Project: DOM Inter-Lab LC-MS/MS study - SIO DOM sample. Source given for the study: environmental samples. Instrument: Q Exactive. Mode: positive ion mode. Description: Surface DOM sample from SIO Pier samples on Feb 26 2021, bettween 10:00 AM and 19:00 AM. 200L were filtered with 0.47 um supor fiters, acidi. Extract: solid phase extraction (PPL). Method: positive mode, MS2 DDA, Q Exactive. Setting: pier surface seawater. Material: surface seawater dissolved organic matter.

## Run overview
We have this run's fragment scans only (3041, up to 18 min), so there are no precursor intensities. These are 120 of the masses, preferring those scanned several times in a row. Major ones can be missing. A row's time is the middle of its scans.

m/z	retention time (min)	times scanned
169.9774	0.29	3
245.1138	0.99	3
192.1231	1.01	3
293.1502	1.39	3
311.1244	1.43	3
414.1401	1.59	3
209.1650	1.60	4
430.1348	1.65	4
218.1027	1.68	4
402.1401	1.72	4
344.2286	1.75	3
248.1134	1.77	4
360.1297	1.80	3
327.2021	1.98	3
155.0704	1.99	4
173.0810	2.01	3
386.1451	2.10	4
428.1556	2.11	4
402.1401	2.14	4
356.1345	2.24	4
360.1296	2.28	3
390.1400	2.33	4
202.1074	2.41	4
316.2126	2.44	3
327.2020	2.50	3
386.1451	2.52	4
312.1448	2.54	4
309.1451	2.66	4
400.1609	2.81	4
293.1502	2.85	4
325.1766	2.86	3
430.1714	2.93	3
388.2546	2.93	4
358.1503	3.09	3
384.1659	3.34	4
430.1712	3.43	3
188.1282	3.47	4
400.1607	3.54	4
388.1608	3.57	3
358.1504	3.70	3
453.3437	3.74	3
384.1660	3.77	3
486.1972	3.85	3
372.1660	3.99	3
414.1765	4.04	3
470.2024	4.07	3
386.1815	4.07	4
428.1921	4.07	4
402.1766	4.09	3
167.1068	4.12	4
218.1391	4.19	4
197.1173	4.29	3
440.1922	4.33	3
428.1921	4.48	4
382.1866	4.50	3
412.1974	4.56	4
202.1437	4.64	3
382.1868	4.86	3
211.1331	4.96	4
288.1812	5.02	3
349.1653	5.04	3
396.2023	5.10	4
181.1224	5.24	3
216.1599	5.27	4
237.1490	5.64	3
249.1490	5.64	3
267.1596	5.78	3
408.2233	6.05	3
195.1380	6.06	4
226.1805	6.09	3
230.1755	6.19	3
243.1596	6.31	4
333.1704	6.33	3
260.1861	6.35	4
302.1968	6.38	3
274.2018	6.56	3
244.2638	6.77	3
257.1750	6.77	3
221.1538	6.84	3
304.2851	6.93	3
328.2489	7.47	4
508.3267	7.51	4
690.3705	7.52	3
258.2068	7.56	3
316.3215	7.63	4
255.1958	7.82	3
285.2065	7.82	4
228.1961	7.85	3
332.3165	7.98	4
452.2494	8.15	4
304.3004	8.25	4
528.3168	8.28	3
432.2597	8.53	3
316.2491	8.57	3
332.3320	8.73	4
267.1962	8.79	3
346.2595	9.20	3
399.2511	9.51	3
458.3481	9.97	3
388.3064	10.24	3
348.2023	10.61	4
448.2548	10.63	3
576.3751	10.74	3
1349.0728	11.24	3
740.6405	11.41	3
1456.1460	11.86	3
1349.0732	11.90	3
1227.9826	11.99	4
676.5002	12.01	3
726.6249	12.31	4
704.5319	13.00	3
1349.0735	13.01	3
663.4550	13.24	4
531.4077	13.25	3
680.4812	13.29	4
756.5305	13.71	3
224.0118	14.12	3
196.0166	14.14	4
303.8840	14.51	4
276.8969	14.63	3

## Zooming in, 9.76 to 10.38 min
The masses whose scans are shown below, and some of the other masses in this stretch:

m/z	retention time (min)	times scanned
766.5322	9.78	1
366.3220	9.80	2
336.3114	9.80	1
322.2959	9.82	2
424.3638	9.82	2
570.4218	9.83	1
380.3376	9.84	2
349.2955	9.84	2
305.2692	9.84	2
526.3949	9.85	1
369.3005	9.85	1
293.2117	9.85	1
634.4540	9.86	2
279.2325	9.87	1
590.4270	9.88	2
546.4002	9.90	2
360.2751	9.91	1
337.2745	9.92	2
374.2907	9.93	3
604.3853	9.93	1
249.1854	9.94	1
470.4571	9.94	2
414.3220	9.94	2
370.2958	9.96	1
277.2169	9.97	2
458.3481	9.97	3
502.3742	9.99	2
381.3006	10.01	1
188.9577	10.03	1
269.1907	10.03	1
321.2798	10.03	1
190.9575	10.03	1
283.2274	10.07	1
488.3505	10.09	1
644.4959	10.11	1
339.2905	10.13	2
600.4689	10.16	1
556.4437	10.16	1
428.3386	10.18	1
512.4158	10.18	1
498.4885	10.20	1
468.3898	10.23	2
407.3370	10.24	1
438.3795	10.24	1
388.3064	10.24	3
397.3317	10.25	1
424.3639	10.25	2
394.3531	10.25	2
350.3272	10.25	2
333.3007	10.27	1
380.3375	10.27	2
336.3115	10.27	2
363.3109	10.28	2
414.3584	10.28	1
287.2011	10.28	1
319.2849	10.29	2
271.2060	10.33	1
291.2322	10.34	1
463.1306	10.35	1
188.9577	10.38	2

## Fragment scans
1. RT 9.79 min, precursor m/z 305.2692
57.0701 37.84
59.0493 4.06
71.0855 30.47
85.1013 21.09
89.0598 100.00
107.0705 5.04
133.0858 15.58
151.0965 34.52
[M+H]+ of C17H36O4; probably 2-[2-(2-undecoxyethoxy)ethoxy]ethanol, CCCCCCCCCCCOCCOCCOCCO or a near isomer. Class: Organooxygen compounds.
Assigned peaks:
  57.0701: C4H9+
  59.0493: C3H7O+
  71.0855: C5H11+
  85.1013: C6H13+
  107.0705: C4H11O3+
  151.0965: C6H15O4+

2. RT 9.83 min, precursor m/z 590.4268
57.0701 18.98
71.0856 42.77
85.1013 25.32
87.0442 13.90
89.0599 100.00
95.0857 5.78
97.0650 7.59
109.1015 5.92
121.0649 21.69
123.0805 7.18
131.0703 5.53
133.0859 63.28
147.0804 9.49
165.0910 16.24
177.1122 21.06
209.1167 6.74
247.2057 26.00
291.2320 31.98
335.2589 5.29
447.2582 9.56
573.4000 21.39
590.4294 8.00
Tentatively CCCCCCCCCc1ccc(OCCOCCOCCOCCOCCOCCOCCOCCO)cc1 or a related isomer (C31H56O9, [M+NH4]+). Class: Phenol ethers.
Assigned peaks:
  57.0701: C4H9+
  71.0856: C5H11+
  85.1013: C6H13+
  87.0442: C4H7O2+
  95.0857: C7H11+
  97.0650: C6H9O+
  109.1015: C8H13+
  121.0649: C8H9O+
  131.0703: C6H11O3+
  147.0804: C10H11O+
  165.0910: C10H13O2+
  209.1167: C12H17O3+
  247.2057: C17H27O+
  291.2320: C19H31O2+
  447.2582: C22H39O9+
  573.4000: C31H57O9+
  590.4294: precursor
Ranked candidates for C31H56O9 [M+NH4]+:
  CCCCCCCCCc1ccc(OCCOCCOCCOCCOCCOCCOCCOCCO)cc1 (0.30)
  CCCCCCC(C)(C)c1ccc(OCCOCCOCCOCCOCCOCCOCCOCCO)cc1 (0.20)
  something else (0.50)

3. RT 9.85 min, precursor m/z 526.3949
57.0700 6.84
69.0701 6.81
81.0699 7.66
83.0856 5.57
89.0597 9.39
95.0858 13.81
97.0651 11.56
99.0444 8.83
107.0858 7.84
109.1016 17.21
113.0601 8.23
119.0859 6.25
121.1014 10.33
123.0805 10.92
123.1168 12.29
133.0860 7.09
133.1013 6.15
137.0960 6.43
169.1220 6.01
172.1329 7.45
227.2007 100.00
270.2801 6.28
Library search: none. Tentative formulas, best first: C26H56NO9+ 0.28. Small ions: 172.1329 C9H18NO2+, 169.1220 C10H17O2+, 137.0960 C9H13O+, 133.1013 C10H13+, 133.0860 C6H13O3+, 123.1168 C9H15+, 119.0859 C9H11+, 113.0601 C6H9O2+, 109.1016 C8H13+, 107.0858 C8H11+, 99.0444 C5H7O2+, 97.0651 C6H9O+, 95.0858 C7H11+, 89.0597 C4H9O2+, 83.0856 C6H11+, 81.0699 C6H9+, 69.0701 C5H9+, 57.0700 C4H9+.

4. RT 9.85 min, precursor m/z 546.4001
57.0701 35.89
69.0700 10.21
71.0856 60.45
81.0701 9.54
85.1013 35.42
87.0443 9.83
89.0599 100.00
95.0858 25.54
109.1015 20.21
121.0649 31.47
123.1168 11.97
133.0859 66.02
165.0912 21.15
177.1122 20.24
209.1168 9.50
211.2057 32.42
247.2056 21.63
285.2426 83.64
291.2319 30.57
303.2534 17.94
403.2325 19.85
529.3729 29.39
[M+NH4]+ of C29H52O8; best candidate, uncertain: CCCCCCCCCc1ccc(OCCOCCOCCOCCOCCOCCOCCO)cc1.
Assigned peaks:
  57.0701: C4H9+
  69.0700: C5H9+
  71.0856: C5H11+
  81.0701: C6H9+
  85.1013: C6H13+
  87.0443: C4H7O2+
  95.0858: C7H11+
  109.1015: C8H13+
  121.0649: C8H9O+
  123.1168: C9H15+
  165.0912: C10H13O2+
  209.1168: C12H17O3+
  211.2057: C14H27O+
  247.2056: C17H27O+
  285.2426: C17H33O3+
  291.2319: C19H31O2+
  303.2534: C17H35O4+
  403.2325: C20H35O8+
  529.3729: C29H53O8+
Ranked candidates for C29H52O8 [M+NH4]+:
  CCCCCCCCCc1ccc(OCCOCCOCCOCCOCCOCCOCCO)cc1 (0.63)
  CCCCCCCCCc1ccccc1OCCOCCOCCOCCOCCOCCOCCO (0.05)
  CCCCCCC(C)(C)c1ccc(OCCOCCOCCOCCOCCOCCOCCO)cc1 (0.04)
  something else (0.28)

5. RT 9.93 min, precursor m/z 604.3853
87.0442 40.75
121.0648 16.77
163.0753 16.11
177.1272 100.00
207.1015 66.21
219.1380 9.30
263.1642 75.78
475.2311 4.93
[M+NH4]+ of C34H50O8, probably Cc1cc(CCC(=O)OCCOCCOCCOC(=O)CCc2cc(C)c(O)c(C(C)(C)C)c2)cc(C(C)(C)C)c1O.
Assigned peaks:
  87.0442: C4H7O2+
  121.0648: C8H9O+
  163.0753: C10H11O2+
  177.1272: C12H17O+ (*Cc1cc(C)c(O)c(C(C)(C)C)c1)
  207.1015: C12H15O3+
  219.1380: C14H19O2+ (*C(=O)CCc1cc(C)c(O)c(C(C)(C)C)c1)
  263.1642: C16H23O3+ (*CCOC(=O)CCc1cc(C)c(O)c(C(C)(C)C)c1)
Ranked candidates for C34H50O8 [M+NH4]+:
  Cc1cc(CCC(=O)OCCOCCOCCOC(=O)CCc2cc(C)c(O)c(C(C)(C)C)c2)cc(C(C)(C)C)c1O (0.84)
  something else (0.16)

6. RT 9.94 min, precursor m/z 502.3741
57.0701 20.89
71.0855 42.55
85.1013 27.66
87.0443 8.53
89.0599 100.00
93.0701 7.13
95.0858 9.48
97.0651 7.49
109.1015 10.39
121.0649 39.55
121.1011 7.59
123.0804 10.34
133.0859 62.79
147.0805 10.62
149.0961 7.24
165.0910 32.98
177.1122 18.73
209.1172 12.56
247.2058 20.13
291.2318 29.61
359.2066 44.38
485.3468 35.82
Ion C27H52NO7+, likely [M+NH4]+ of C27H48O7; structure open. Class: Benzene and substituted derivatives.
Assigned peaks:
  57.0701: C4H9+
  71.0855: C5H11+
  85.1013: C6H13+
  87.0443: C4H7O2+
  93.0701: C7H9+
  95.0858: C7H11+
  97.0651: C6H9O+
  109.1015: C8H13+
  121.0649: C8H9O+
  147.0805: C10H11O+
  149.0961: C10H13O+
  165.0910: C10H13O2+
  209.1172: C12H17O3+
  247.2058: C17H27O+
  359.2066: C18H31O7+
  485.3468: C27H49O7+
Ranked candidates for C27H48O7 [M+NH4]+:
  CCCCCCC(C)(C)c1ccc(OCCOCCOCCOCCOCCOCCO)cc1 (0.21)
  CCCCCCCCCc1ccc(OCCOCCOCCOCCOCCOCCO)cc1 (0.14)
  something else (0.65)

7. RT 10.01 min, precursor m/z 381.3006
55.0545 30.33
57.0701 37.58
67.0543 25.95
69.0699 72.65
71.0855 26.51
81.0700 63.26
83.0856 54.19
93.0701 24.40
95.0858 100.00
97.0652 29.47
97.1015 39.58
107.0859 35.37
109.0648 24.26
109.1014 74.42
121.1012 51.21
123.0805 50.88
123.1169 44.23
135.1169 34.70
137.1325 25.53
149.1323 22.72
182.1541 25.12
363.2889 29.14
Tentative composition C23H41O4+.
Assigned peaks:
  55.0545: C4H7+
  57.0701: C4H9+
  67.0543: C5H7+
  69.0699: C5H9+
  71.0855: C5H11+
  81.0700: C6H9+
  83.0856: C6H11+
  93.0701: C7H9+
  95.0858: C7H11+
  97.0652: C6H9O+
  97.1015: C7H13+
  107.0859: C8H11+
  109.0648: C7H9O+
  109.1014: C8H13+
  123.1169: C9H15+
  135.1169: C10H15+
  137.1325: C10H17+
  149.1323: C11H17+
  363.2889: C23H39O3+

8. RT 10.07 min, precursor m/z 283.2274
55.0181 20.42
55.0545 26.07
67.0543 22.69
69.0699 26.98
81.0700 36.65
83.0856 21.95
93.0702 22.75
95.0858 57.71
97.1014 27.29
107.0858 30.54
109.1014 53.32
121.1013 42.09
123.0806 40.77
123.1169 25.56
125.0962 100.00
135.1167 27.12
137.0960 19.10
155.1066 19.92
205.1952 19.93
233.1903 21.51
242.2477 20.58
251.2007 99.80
Tentatively the lipid FA 16:2;O methyl ester (C17H30O3, [M+H]+).
Assigned peaks:
  55.0181: C3H3O+
  55.0545: C4H7+
  67.0543: C5H7+
  69.0699: C5H9+
  81.0700: C6H9+
  83.0856: C6H11+
  93.0702: C7H9+
  95.0858: C7H11+
  97.1014: C7H13+
  107.0858: C8H11+
  109.1014: C8H13+
  123.1169: C9H15+
  125.0962: C8H13O+
  135.1167: C10H15+
  137.0960: C9H13O+
  155.1066: C9H15O2+
  205.1952: C15H25+
  233.1903: C16H25O+
  251.2007: C16H27O2+

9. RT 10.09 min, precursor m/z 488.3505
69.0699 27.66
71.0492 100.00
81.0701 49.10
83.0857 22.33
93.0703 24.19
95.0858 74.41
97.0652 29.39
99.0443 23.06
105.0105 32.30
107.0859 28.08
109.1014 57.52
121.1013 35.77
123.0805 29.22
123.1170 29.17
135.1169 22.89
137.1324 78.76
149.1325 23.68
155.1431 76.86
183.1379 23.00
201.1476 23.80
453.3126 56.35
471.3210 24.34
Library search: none. Tentative formulas, best first: C28H46N3O4+ 0.48; C26H51NO5P+ 0.48. Losses from the precursor: H2O + NH3 to 453.3126. Small ions: 155.1431 C10H19O+, 149.1325 C11H17+, 137.1324 C10H17+, 135.1169 C10H15+, 123.1170 C9H15+, 109.1014 C8H13+, 107.0859 C8H11+, 99.0443 C5H7O2+, 97.0652 C6H9O+, 95.0858 C7H11+, 93.0703 C7H9+, 83.0857 C6H11+, 81.0701 C6H9+, 71.0492 C4H7O+, 69.0699 C5H9+.

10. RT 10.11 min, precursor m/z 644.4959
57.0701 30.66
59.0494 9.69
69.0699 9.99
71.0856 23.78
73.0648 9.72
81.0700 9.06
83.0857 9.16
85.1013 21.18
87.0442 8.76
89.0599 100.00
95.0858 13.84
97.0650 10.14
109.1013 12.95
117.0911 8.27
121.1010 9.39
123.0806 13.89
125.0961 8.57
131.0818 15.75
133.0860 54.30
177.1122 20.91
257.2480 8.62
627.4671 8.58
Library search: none. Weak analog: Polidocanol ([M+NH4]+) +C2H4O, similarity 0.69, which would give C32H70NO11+. Formula: undetermined. Small ions: 133.0860 C6H13O3+, 131.0818 C5H11N2O2+, 125.0961 C8H13O+, 117.0911 C6H13O2+, 109.1013 C8H13+, 97.0650 C6H9O+, 95.0858 C7H11+, 89.0599 C4H9O2+, 87.0442 C4H7O2+, 85.1013 C6H13+, 83.0857 C6H11+, 81.0700 C6H9+, 73.0648 C4H9O+, 71.0856 C5H11+, 69.0699 C5H9+, 59.0494 C3H7O+, 57.0701 C4H9+. Commonly read as 133.0860 (polyethylene glycol unit), 89.0599 (polyethylene glycol unit), though other structures fit.

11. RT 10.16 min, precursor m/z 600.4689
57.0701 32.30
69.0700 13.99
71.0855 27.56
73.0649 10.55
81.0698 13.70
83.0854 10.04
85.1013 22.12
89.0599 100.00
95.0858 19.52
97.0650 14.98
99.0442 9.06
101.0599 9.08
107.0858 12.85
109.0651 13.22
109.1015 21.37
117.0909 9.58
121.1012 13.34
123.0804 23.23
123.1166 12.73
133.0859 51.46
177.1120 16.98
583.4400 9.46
Tentative composition C30H66NO10+. This spectrum alone may not be enough to confirm it.
Assigned peaks:
  57.0701: C4H9+
  69.0700: C5H9+
  71.0855: C5H11+
  73.0649: C4H9O+
  81.0698: C6H9+
  83.0854: C6H11+
  85.1013: C6H13+
  89.0599: C4H9O2+
  95.0858: C7H11+
  97.0650: C6H9O+
  99.0442: C5H7O2+
  101.0599: C5H9O2+
  107.0858: C8H11+
  109.0651: C7H9O+
  109.1015: C8H13+
  117.0909: C6H13O2+
  123.1166: C9H15+
  133.0859: C6H13O3+
  177.1120: C8H17O4+
  583.4400: C30H63O10+
Ranked candidates for C30H62O10 [M+NH4]+:
  Polidocanol, CCCCCCCCCCCCOCCOCCOCCOCCOCCOCCOCCOCCOCCO (0.19)
  CCCCCCCCCCC(C)OCCOCCOCCOCCOCCOCCOCCOCCOCCO (in silico) (0.04)
  something else (0.77)

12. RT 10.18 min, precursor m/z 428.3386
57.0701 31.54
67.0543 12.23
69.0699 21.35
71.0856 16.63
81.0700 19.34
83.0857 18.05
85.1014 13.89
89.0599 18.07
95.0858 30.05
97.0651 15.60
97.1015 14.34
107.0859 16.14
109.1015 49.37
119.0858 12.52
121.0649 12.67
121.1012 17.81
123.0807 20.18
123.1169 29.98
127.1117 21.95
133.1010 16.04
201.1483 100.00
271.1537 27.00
Ion C24H46NO5+, likely [M+NH4]+ of C24H42O5; structure open.
Assigned peaks:
  57.0701: C4H9+
  67.0543: C5H7+
  69.0699: C5H9+
  71.0856: C5H11+
  81.0700: C6H9+
  83.0857: C6H11+
  85.1014: C6H13+
  95.0858: C7H11+
  97.0651: C6H9O+
  97.1015: C7H13+
  107.0859: C8H11+
  109.1015: C8H13+
  119.0858: C9H11+
  121.0649: C8H9O+
  123.1169: C9H15+
  127.1117: C8H15O+
  133.1010: C10H13+
  201.1483: C11H21O3+
  271.1537: C14H23O5+

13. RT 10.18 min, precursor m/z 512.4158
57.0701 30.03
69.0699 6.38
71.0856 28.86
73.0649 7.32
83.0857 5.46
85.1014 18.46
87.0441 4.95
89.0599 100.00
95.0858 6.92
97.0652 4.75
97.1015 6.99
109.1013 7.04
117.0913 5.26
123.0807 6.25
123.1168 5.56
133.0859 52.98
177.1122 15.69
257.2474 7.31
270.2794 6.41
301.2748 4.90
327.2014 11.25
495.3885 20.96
Tentatively Dodecylheptaglycol, CCCCCCCCCCCCOCCOCCOCCOCCOCCOCCOCCO or a related isomer (C26H54O8, [M+NH4]+). Class: Organooxygen compounds.
Assigned peaks:
  57.0701: C4H9+
  69.0699: C5H9+
  71.0856: C5H11+
  73.0649: C4H9O+
  83.0857: C6H11+
  85.1014: C6H13+
  87.0441: C4H7O2+
  89.0599: C4H9O2+
  95.0858: C7H11+
  97.0652: C6H9O+
  97.1015: C7H13+
  109.1013: C8H13+
  117.0913: C6H13O2+
  123.1168: C9H15+
  133.0859: C6H13O3+
  177.1122: C8H17O4+
  257.2474: C16H33O2+
  270.2794: C17H36NO+
  327.2014: C14H31O8+
  495.3885: C26H55O8+

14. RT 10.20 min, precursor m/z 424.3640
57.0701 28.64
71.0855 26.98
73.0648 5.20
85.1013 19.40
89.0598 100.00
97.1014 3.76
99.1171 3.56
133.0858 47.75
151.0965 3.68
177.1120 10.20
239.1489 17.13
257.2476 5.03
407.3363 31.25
Tentatively Laureth-5, CCCCCCCCCCCCOCCOCCOCCOCCOCCO or a related isomer (C22H46O6, [M+NH4]+). Class: Organooxygen compounds.
Assigned peaks:
  57.0701: C4H9+
  71.0855: C5H11+
  73.0648: C4H9O+
  85.1013: C6H13+
  239.1489: C10H23O6+
  407.3363: C22H47O6+

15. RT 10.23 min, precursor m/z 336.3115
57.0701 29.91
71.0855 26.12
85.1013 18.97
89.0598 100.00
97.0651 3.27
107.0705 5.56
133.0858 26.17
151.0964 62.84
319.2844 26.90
[M+NH4]+ of C18H38O4; probably Triethylene Glycol Monododecyl Ether, CCCCCCCCCCCCOCCOCCOCCO or a near isomer. Class: Organooxygen compounds.
Assigned peaks:
  57.0701: C4H9+
  71.0855: C5H11+
  85.1013: C6H13+
  107.0705: C4H11O3+
  151.0964: C6H15O4+
  319.2844: C18H39O4+

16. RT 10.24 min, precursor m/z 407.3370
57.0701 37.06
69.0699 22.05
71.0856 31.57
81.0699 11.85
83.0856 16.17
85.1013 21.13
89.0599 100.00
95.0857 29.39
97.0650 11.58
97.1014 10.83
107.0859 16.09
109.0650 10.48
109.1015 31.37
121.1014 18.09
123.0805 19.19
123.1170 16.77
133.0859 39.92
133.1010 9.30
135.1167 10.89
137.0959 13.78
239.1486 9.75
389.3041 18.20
Comes out with scan 14, and the two masses fit one molecule, C22H46O6, as [M+NH4]+ there and [M+H]+ here. So this ion is probably C22H47O6+.
Assigned peaks:
  57.0701: C4H9+
  69.0699: C5H9+
  71.0856: C5H11+
  81.0699: C6H9+
  83.0856: C6H11+
  85.1013: C6H13+
  95.0857: C7H11+
  97.0650: C6H9O+
  97.1014: C7H13+
  107.0859: C8H11+
  109.0650: C7H9O+
  109.1015: C8H13+
  123.1170: C9H15+
  133.1010: C10H13+
  135.1167: C10H15+
  137.0959: C9H13O+
  239.1486: C10H23O6+
Ranked candidates for C22H46O6 [M+H]+:
  Laureth-5, CCCCCCCCCCCCOCCOCCOCCOCCOCCO (0.18)
  CCCCCCCCCCCCC(O)COCCOCCOCCOCCO (0.08)
  something else (0.74)

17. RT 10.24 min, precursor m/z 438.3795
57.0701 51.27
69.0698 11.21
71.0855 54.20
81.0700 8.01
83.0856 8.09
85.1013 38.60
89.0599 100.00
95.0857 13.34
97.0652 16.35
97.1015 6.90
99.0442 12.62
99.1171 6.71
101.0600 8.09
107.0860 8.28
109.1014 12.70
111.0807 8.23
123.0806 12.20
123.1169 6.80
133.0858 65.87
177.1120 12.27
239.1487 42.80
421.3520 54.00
Ion C23H52NO6+, likely [M+NH4]+ of C23H48O6; structure open. Class: Organooxygen compounds.
Assigned peaks:
  57.0701: C4H9+
  69.0698: C5H9+
  71.0855: C5H11+
  81.0700: C6H9+
  83.0856: C6H11+
  85.1013: C6H13+
  95.0857: C7H11+
  97.0652: C6H9O+
  97.1015: C7H13+
  99.0442: C5H7O2+
  99.1171: C7H15+
  101.0600: C5H9O2+
  107.0860: C8H11+
  109.1014: C8H13+
  111.0807: C7H11O+
  123.1169: C9H15+
  239.1487: C10H23O6+
  421.3520: C23H49O6+
Ranked candidates for C23H48O6 [M+NH4]+:
  2-[2-[2-[2-(2-tridecoxyethoxy)ethoxy]ethoxy]ethoxy]ethanol, CCCCCCCCCCCCCOCCOCCOCCOCCOCCO (0.29)
  something else (0.71)

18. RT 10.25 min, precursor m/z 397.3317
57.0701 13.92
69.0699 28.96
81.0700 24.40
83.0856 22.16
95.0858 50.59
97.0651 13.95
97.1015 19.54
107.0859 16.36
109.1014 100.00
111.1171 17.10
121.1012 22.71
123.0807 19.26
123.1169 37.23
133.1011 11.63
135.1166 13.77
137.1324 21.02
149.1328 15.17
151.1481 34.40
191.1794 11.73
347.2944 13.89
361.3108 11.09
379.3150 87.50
Ion C24H45O4+, likely [M+H]+ of C24H44O4; structure open.
Assigned peaks:
  57.0701: C4H9+
  69.0699: C5H9+
  81.0700: C6H9+
  83.0856: C6H11+
  95.0858: C7H11+
  97.0651: C6H9O+
  97.1015: C7H13+
  107.0859: C8H11+
  109.1014: C8H13+
  111.1171: C8H15+
  123.1169: C9H15+
  133.1011: C10H13+
  135.1166: C10H15+
  137.1324: C10H17+
  149.1328: C11H17+
  151.1481: C11H19+
  191.1794: C14H23+
  347.2944: C23H39O2+
  361.3108: C24H41O2+

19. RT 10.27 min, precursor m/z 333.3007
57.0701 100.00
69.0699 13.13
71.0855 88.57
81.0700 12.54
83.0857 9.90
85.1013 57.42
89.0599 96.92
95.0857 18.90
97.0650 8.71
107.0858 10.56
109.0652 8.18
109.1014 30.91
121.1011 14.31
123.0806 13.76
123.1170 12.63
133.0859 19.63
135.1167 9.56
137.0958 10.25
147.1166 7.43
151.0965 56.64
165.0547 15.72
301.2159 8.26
Tentatively 2-[2-(2-tridecoxyethoxy)ethoxy]ethanol, CCCCCCCCCCCCCOCCOCCOCCO or a related isomer (C19H40O4, [M+H]+). Class: Organooxygen compounds.
Assigned peaks:
  57.0701: C4H9+
  69.0699: C5H9+
  71.0855: C5H11+
  81.0700: C6H9+
  83.0857: C6H11+
  85.1013: C6H13+
  95.0857: C7H11+
  97.0650: C6H9O+
  107.0858: C8H11+
  109.0652: C7H9O+
  109.1014: C8H13+
  123.1170: C9H15+
  135.1167: C10H15+
  137.0958: C9H13O+
  147.1166: C11H15+
  151.0965: C6H15O4+

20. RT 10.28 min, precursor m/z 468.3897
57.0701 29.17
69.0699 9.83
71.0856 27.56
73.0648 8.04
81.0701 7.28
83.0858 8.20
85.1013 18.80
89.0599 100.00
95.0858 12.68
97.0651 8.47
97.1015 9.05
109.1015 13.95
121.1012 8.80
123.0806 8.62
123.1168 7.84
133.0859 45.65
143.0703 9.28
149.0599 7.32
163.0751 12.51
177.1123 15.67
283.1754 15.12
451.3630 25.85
Tentatively Hexaethylene glycol monododecyl ether, CCCCCCCCCCCCOCCOCCOCCOCCOCCOCCO or a related isomer (C24H50O7, [M+NH4]+). Class: Organooxygen compounds.
Assigned peaks:
  57.0701: C4H9+
  69.0699: C5H9+
  71.0856: C5H11+
  73.0648: C4H9O+
  81.0701: C6H9+
  83.0858: C6H11+
  85.1013: C6H13+
  95.0858: C7H11+
  97.0651: C6H9O+
  97.1015: C7H13+
  109.1015: C8H13+
  123.1168: C9H15+
  143.0703: C7H11O3+
  149.0599: C9H9O2+
  163.0751: C10H11O2+
  283.1754: C12H27O7+
  451.3630: C24H51O7+

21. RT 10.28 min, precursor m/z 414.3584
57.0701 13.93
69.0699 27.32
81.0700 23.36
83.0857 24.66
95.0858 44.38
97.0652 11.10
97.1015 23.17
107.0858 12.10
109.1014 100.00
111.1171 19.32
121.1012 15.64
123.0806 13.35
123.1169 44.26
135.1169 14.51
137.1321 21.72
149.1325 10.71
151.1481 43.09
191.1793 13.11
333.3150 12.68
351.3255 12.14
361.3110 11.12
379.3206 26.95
Elutes with scan 18, and together they fit one molecule, C24H44O4, as [M+H]+ there and [M+NH4]+ here. So this ion is probably C24H48NO4+.
Assigned peaks:
  57.0701: C4H9+
  69.0699: C5H9+
  81.0700: C6H9+
  83.0857: C6H11+
  95.0858: C7H11+
  97.0652: C6H9O+
  97.1015: C7H13+
  107.0858: C8H11+
  109.1014: C8H13+
  111.1171: C8H15+
  123.1169: C9H15+
  135.1169: C10H15+
  137.1321: C10H17+
  149.1325: C11H17+
  151.1481: C11H19+
  191.1793: C14H23+
  333.3150: C23H41O+
  351.3255: C23H43O2+
  361.3110: C24H41O2+
  379.3206: C24H43O3+

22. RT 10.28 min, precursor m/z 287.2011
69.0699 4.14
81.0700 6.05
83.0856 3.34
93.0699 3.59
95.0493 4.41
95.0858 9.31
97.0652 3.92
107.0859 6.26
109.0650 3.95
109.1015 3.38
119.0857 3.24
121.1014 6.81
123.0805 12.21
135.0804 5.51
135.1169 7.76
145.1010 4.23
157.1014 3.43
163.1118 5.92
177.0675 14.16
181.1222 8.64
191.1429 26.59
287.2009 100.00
Composition C19H27O2+; not identified further. May be an in-source fragment.
Assigned peaks:
  69.0699: C5H9+
  81.0700: C6H9+
  83.0856: C6H11+
  93.0699: C7H9+
  95.0493: C6H7O+
  95.0858: C7H11+
  97.0652: C6H9O+
  107.0859: C8H11+
  109.0650: C7H9O+
  109.1015: C8H13+
  119.0857: C9H11+
  135.0804: C9H11O+
  135.1169: C10H15+
  145.1010: C11H13+
  157.1014: C12H13+
  163.1118: C11H15O+
  181.1222: C11H17O2+
  191.1429: C13H19O+
  287.2009: precursor

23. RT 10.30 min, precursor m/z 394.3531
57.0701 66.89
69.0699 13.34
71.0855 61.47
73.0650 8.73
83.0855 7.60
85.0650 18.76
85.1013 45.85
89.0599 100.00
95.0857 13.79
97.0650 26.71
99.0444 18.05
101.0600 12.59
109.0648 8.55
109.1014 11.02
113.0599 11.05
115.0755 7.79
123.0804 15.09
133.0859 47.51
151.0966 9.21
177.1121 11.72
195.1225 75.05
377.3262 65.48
Ion C21H48NO5+, likely [M+NH4]+ of C21H44O5; structure open. Class: Organooxygen compounds.
Assigned peaks:
  57.0701: C4H9+
  69.0699: C5H9+
  71.0855: C5H11+
  73.0650: C4H9O+
  83.0855: C6H11+
  85.0650: C5H9O+
  85.1013: C6H13+
  95.0857: C7H11+
  97.0650: C6H9O+
  99.0444: C5H7O2+
  101.0600: C5H9O2+
  109.0648: C7H9O+
  109.1014: C8H13+
  113.0599: C6H9O2+
  115.0755: C6H11O2+
  151.0966: C6H15O4+
  195.1225: C8H19O5+
  377.3262: C21H45O5+

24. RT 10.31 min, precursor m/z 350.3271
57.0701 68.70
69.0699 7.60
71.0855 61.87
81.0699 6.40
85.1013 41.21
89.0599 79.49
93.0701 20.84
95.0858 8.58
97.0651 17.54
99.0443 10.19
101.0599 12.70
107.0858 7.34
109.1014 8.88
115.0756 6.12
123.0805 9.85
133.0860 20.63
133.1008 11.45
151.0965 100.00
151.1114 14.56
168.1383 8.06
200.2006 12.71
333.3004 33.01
Elutes with scan 19, and together they fit one molecule, C19H40O4, as [M+H]+ there and [M+NH4]+ here. Tentatively 2-[2-(2-tridecoxyethoxy)ethoxy]ethanol, CCCCCCCCCCCCCOCCOCCOCCO or a related isomer (C19H40O4, [M+NH4]+).
Assigned peaks:
  57.0701: C4H9+
  69.0699: C5H9+
  71.0855: C5H11+
  81.0699: C6H9+
  85.1013: C6H13+
  93.0701: C7H9+
  95.0858: C7H11+
  97.0651: C6H9O+
  99.0443: C5H7O2+
  101.0599: C5H9O2+
  107.0858: C8H11+
  109.1014: C8H13+
  115.0756: C6H11O2+
  133.1008: C10H13+
  151.0965: C6H15O4+
  151.1114: C10H15O+
  168.1383: C10H18NO+
  333.3004: C19H41O4+

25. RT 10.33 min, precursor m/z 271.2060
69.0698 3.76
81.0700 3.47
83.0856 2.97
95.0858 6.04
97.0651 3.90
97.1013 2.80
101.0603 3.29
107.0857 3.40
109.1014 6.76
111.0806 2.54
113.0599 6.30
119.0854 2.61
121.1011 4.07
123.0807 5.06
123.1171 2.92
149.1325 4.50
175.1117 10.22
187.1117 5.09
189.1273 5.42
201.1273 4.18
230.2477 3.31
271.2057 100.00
Composition C19H27O+; not identified further.
Assigned peaks:
  69.0698: C5H9+
  81.0700: C6H9+
  83.0856: C6H11+
  95.0858: C7H11+
  97.0651: C6H9O+
  97.1013: C7H13+
  107.0857: C8H11+
  109.1014: C8H13+
  111.0806: C7H11O+
  119.0854: C9H11+
  123.1171: C9H15+
  149.1325: C11H17+
  175.1117: C12H15O+
  187.1117: C13H15O+
  189.1273: C13H17O+
  201.1273: C14H17O+
  271.2057: precursor

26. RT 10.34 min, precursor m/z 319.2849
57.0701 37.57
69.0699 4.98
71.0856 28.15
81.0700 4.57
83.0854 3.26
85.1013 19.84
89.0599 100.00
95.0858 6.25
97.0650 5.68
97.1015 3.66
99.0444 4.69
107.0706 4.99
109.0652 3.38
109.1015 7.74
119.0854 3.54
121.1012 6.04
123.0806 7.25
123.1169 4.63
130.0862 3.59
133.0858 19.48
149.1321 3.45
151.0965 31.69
Comes out with scan 15, and together they fit one molecule, C18H38O4, as [M+NH4]+ there and [M+H]+ here. Formula C18H38O4, ion [M+H]+. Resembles Triethylene Glycol Monododecyl Ether (CCCCCCCCCCCCOCCOCCOCCO) but not peak for peak; possibly an isomer. Branching and double-bond position are not determined by this spectrum.
Assigned peaks:
  57.0701: C4H9+
  71.0856: C5H11+
  85.1013: C6H13+
  97.1015: C7H13+
  107.0706: C4H11O3+
  151.0965: C6H15O4+

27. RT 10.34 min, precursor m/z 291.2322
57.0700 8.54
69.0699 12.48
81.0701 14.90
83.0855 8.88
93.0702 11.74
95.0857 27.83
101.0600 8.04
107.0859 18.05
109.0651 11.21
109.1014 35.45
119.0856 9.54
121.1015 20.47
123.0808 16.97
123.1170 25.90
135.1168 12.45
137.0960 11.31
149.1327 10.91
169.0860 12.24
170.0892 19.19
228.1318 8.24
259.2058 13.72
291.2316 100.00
Composition C19H31O2+; not identified further.
Assigned peaks:
  57.0700: C4H9+
  69.0699: C5H9+
  81.0701: C6H9+
  83.0855: C6H11+
  93.0702: C7H9+
  95.0857: C7H11+
  101.0600: C5H9O2+
  107.0859: C8H11+
  109.0651: C7H9O+
  109.1014: C8H13+
  119.0856: C9H11+
  123.1170: C9H15+
  135.1168: C10H15+
  137.0960: C9H13O+
  149.1327: C11H17+
  259.2058: C18H27O+
  291.2316: precursor

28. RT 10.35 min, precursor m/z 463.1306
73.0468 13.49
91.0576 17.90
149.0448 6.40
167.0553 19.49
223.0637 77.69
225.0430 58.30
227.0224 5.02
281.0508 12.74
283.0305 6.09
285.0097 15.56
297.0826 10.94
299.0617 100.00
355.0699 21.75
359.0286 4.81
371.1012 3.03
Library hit: CC1CN(c2ccc(OC(F)(F)F)cc2)CC(C)N1S(=O)(=O)c1cccc2c1CC(C(=O)O)C2; C23H25F3N2O5S; [M+H-2H2O]+.
Assigned peaks:
  91.0576: C4H11S+
  299.0617: C16H13NO3S+•
  355.0699: C19H10F3N2O2+

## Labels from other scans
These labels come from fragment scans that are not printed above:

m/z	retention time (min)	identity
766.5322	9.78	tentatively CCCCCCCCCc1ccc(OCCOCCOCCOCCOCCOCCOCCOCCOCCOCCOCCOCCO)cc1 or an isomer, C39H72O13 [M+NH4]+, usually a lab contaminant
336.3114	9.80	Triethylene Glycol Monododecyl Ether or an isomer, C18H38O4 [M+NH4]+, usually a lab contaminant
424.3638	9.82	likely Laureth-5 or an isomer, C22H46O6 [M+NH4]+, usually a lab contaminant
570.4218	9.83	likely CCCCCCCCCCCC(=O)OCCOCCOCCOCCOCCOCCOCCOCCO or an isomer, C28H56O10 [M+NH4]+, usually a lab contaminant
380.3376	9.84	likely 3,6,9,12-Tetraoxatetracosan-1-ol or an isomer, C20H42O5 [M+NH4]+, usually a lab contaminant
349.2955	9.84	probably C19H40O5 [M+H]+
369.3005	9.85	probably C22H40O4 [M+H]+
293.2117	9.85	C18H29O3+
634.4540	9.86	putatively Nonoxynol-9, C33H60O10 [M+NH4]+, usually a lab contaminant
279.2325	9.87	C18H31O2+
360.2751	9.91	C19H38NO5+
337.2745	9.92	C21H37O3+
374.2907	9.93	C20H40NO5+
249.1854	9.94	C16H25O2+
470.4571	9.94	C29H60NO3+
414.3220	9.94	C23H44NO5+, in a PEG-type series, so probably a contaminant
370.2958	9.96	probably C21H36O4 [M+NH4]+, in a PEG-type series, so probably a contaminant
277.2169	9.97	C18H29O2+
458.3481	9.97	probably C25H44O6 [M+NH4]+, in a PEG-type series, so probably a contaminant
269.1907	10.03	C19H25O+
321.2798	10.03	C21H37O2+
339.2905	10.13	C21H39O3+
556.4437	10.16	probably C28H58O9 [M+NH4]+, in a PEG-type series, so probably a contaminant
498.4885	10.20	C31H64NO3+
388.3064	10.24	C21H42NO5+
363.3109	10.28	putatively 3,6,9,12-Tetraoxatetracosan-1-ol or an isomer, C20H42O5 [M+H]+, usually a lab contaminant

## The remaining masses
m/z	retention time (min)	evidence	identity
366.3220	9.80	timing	probably [M+NH4]+ of the molecule that gives 349.2955 (C19H40O5)
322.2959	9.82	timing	probably [M+NH4]+ of the molecule that gives 305.2692 (likely 2-[2-(2-undecoxyethoxy)ethoxy]ethanol or an isomer), usually a lab contaminant
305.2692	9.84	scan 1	likely 2-[2-(2-undecoxyethoxy)ethoxy]ethanol or an isomer, C17H36O4 [M+H]+, usually a lab contaminant
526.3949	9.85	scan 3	unknown
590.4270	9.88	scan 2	tentatively CCCCCCCCCc1ccc(OCCOCCOCCOCCOCCOCCOCCOCCO)cc1 or an isomer, C31H56O9 [M+NH4]+, usually a lab contaminant
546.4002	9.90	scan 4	tentatively CCCCCCCCCc1ccc(OCCOCCOCCOCCOCCOCCOCCO)cc1, C29H52O8 [M+NH4]+, usually a lab contaminant
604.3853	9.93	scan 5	likely Cc1cc(CCC(=O)OCCOCCOCCOC(=O)CCc2cc(C)c(O)c(C(C)(C)C)c2)cc(C(C)(C)C)c1O, C34H50O8 [M+NH4]+, usually a lab contaminant
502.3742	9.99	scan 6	probably C27H48O7 [M+NH4]+, in a PEG-type series, so probably a contaminant
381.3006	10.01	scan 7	tentatively C23H41O4+
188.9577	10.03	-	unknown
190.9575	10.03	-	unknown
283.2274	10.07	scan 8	tentatively FA 16:2;O methyl ester, C17H30O3 [M+H]+
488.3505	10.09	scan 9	unknown
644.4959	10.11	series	probably a PEG-type polymer or detergent, one of a series 44.026 Da apart in neutral mass
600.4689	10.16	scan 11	tentatively C30H66NO10+, in a PEG-type series, so probably a contaminant
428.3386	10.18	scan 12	probably C24H42O5 [M+NH4]+
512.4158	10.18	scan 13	tentatively Dodecylheptaglycol or an isomer, C26H54O8 [M+NH4]+, usually a lab contaminant
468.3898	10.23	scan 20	tentatively Hexaethylene glycol monododecyl ether or an isomer, C24H50O7 [M+NH4]+, usually a lab contaminant
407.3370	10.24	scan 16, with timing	probably [M+H]+ of the molecule that gives 424.3639 (tentatively Laureth-5 or an isomer), usually a lab contaminant
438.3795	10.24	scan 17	probably C23H48O6 [M+NH4]+
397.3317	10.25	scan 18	probably C24H44O4 [M+H]+
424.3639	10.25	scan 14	tentatively Laureth-5 or an isomer, C22H46O6 [M+NH4]+, usually a lab contaminant
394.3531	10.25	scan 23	probably C21H44O5 [M+NH4]+
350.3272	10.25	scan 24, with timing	probably [M+NH4]+ of the molecule that gives 333.3007 (tentatively 2-[2-(2-tridecoxyethoxy)ethoxy]ethanol or an isomer), usually a lab contaminant
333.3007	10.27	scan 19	tentatively 2-[2-(2-tridecoxyethoxy)ethoxy]ethanol or an isomer, C19H40O4 [M+H]+, usually a lab contaminant
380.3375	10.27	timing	probably [M+NH4]+ of the molecule that gives 363.3109 (putatively 3,6,9,12-Tetraoxatetracosan-1-ol or an isomer), usually a lab contaminant
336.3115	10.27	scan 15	likely Triethylene Glycol Monododecyl Ether or an isomer, C18H38O4 [M+NH4]+, usually a lab contaminant
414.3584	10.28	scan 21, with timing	probably [M+NH4]+ of the molecule that gives 397.3317 (C24H44O4)
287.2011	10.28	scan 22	C19H27O2+
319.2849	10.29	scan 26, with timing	probably [M+H]+ of the molecule that gives 336.3115 (likely Triethylene Glycol Monododecyl Ether or an isomer), usually a lab contaminant
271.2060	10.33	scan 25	C19H27O+
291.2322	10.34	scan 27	C19H31O2+
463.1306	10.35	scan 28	putatively CC1CN(c2ccc(OC(F)(F)F)cc2)CC(C)N1S(=O)(=O)c1cccc2c1CC(C(=O)O)C2, C23H25F3N2O5S [M+H-2H2O]+
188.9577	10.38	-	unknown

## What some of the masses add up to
- At 9.84 min, 2 masses probably come from one molecule, C19H40O5: 349.2955 [M+H]+ and 366.3220 [M+NH4]+.
- At 9.84 min, 2 masses probably come from one molecule, likely 2-[2-(2-undecoxyethoxy)ethoxy]ethanol or an isomer (C17H36O4), usually a lab contaminant: 305.2692 [M+H]+ and 322.2959 [M+NH4]+.
- At 10.25 min, 2 masses probably come from one molecule, C24H44O4: 397.3317 [M+H]+ and 414.3584 [M+NH4]+.
- At 10.25 min, 2 masses probably come from one molecule, tentatively Laureth-5 or an isomer (C22H46O6), usually a lab contaminant: 424.3639 [M+NH4]+ and 407.3370 [M+H]+.
- At 10.27 min, 2 masses probably come from one molecule, tentatively 2-[2-(2-tridecoxyethoxy)ethoxy]ethanol or an isomer (C19H40O4), usually a lab contaminant: 333.3007 [M+H]+ and 350.3272 [M+NH4]+.
- At 10.27 min, 2 masses probably come from one molecule, likely Triethylene Glycol Monododecyl Ether or an isomer (C18H38O4), usually a lab contaminant: 336.3115 [M+NH4]+ and 319.2849 [M+H]+.
- At 10.28 min, 2 masses probably come from one molecule, putatively 3,6,9,12-Tetraoxatetracosan-1-ol or an isomer (C20H42O5), usually a lab contaminant: 363.3109 [M+H]+ and 380.3375 [M+NH4]+.